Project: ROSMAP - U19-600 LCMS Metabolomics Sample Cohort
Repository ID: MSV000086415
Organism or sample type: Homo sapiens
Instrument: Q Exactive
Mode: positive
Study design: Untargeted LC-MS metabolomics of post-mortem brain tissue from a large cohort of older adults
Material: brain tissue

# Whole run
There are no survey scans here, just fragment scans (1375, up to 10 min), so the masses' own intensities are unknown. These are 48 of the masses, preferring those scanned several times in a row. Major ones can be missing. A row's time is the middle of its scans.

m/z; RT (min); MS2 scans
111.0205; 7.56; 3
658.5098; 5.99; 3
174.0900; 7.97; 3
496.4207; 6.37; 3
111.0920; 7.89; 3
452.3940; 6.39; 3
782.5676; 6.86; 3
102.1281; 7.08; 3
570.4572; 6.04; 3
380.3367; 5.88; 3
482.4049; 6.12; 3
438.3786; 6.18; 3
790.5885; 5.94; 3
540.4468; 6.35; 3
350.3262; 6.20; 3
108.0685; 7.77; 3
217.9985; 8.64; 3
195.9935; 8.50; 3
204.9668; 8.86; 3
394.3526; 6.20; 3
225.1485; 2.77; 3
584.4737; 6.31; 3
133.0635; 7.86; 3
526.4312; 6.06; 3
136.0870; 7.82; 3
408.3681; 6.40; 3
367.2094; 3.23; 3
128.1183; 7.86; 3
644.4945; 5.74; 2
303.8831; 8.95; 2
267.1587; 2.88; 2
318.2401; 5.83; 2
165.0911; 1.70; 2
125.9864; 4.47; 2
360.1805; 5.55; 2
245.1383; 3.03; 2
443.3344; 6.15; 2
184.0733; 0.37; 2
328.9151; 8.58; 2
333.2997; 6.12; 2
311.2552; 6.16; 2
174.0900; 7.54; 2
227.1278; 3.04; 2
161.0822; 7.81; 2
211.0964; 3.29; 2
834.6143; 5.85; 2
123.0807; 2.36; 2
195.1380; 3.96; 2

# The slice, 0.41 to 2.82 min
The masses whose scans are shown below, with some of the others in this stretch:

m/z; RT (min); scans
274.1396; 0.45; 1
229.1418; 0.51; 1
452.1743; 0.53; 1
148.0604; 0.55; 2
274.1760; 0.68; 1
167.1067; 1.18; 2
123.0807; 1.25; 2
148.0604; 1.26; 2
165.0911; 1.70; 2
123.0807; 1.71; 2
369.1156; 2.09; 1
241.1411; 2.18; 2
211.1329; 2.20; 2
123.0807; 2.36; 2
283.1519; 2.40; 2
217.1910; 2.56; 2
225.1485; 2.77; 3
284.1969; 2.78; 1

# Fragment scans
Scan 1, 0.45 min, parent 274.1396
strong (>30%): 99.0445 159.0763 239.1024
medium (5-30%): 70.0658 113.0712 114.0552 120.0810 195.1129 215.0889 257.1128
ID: C11H20N3O5+; most likely C11H19N3O5 as [M+H]+. No structure assigned. Class: Carboxylic acids and derivatives.
Chance of each structure for C11H19N3O5 [M+H]+:
- CC(=O)CCC(=O)NC(CCCNC(N)=O)C(=O)O (in silico) 20%
- something else 80%
Peak formulas, by exact mass:
- 70.0658: C4H8N+
- 99.0445: C5H7O2+
- 113.0712: C5H9N2O+
- 114.0552: C5H8NO2+
- 120.0810: C8H10N+
- 159.0763: C6H11N2O3+
- 195.1129: C10H15N2O2+ loss of CH5NO3
- 239.1024: C11H15N2O4+ loss of H2O + NH3
- 257.1128: C11H17N2O5+ loss of NH3

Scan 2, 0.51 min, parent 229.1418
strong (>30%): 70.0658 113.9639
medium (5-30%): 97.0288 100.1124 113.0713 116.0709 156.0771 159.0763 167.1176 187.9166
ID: Small ions: 159.0763 C6H11N2O3+, 156.0771 C6H10N3O2+, 100.1124 C6H14N+, 97.0288 C5H5O2+. No confident formula. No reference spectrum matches.

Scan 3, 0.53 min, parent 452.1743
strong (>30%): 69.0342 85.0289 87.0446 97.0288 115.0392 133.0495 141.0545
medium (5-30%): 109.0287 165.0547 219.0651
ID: Tentatively COc1cc(OC2OC(COC3OCC(O)(CO)C3O)C(O)C(O)C2O)ccc1O or a related isomer (C18H26O12, [M+NH4]+).
Chance of each structure for C18H26O12 [M+NH4]+:
- COc1cc(OC2OC(COC3OCC(O)(CO)C3O)C(O)C(O)C2O)ccc1O 32%
- COc1cc(OC2OC(CO)C(O)C(O)C2OC2OCC(O)(CO)C2O)ccc1O 5%
- something else 63%
Peak formulas, by exact mass:
- 69.0342: C4H5O+
- 85.0289: C4H5O2+
- 87.0446: C4H7O2+
- 97.0288: C5H5O2+
- 109.0287: C6H5O2+
- 115.0392: C5H7O3+
- 133.0495: C5H9O4+
- 141.0545: C7H9O3+
- 165.0547: C9H9O3+
- 219.0651: C12H11O4+

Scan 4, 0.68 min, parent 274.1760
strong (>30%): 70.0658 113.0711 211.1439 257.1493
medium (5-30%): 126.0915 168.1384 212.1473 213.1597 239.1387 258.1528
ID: C12H24N3O4+; most likely C12H23N3O4 as [M+H]+. No structure assigned.
Chance of each structure for C12H23N3O4 [M+H]+:
- Citrulline-C6:0, CCCCCC(=O)NC(CCCNC(N)=O)C(=O)O (in silico) 17%
- something else 83%
Peak formulas, by exact mass:
- 70.0658: C4H8N+
- 113.0711: C5H9N2O+
- 126.0915: C7H12NO+
- 168.1384: C10H18NO+
- 211.1439: C11H19N2O2+ loss of CH5NO2
- 213.1597: C11H21N2O2+ loss of CH3NO2
- 239.1387: C12H19N2O3+ loss of H2O + NH3
- 257.1493: C12H21N2O4+ loss of NH3

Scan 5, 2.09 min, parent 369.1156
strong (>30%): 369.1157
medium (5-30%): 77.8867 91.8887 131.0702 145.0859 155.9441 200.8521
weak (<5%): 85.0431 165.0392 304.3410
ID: Best ion formula, uncertain: C15H22NaO9+. Possibly formed in the source.

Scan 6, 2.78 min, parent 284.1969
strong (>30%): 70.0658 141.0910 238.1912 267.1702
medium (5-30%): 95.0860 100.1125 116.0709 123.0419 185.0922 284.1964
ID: Ion formula C14H26N3O3+; adduct and structure open.
Peak formulas, by exact mass:
- 70.0658: C4H8N+
- 95.0860: C7H11+
- 100.1125: C6H14N+
- 116.0709: C5H10NO2+
- 141.0910: C8H13O2+
- 185.0922: C8H13N2O3+ loss of C6H13N
- 238.1912: C13H24N3O+ loss of CH2O2
- 267.1702: C14H23N2O3+ loss of NH3
- 284.1964: C14H26N3O3+ precursor

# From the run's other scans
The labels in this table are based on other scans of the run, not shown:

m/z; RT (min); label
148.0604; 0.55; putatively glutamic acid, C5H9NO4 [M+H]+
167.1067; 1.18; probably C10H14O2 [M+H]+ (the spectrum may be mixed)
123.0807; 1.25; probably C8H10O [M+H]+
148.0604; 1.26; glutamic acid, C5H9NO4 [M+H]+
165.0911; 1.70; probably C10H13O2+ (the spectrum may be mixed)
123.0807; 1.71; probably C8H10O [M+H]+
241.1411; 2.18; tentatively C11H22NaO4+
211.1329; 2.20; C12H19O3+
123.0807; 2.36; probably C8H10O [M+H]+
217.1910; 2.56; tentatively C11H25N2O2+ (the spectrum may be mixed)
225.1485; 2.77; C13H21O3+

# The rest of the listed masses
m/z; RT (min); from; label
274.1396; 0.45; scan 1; probably C11H19N3O5 [M+H]+
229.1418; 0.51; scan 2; unknown
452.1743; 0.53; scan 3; tentatively COc1cc(OC2OC(COC3OCC(O)(CO)C3O)C(O)C(O)C2O)ccc1O or an isomer, C18H26O12 [M+NH4]+
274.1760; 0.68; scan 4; probably C12H23N3O4 [M+H]+
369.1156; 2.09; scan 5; tentatively C15H22NaO9+
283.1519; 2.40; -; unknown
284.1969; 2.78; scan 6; C14H26N3O3+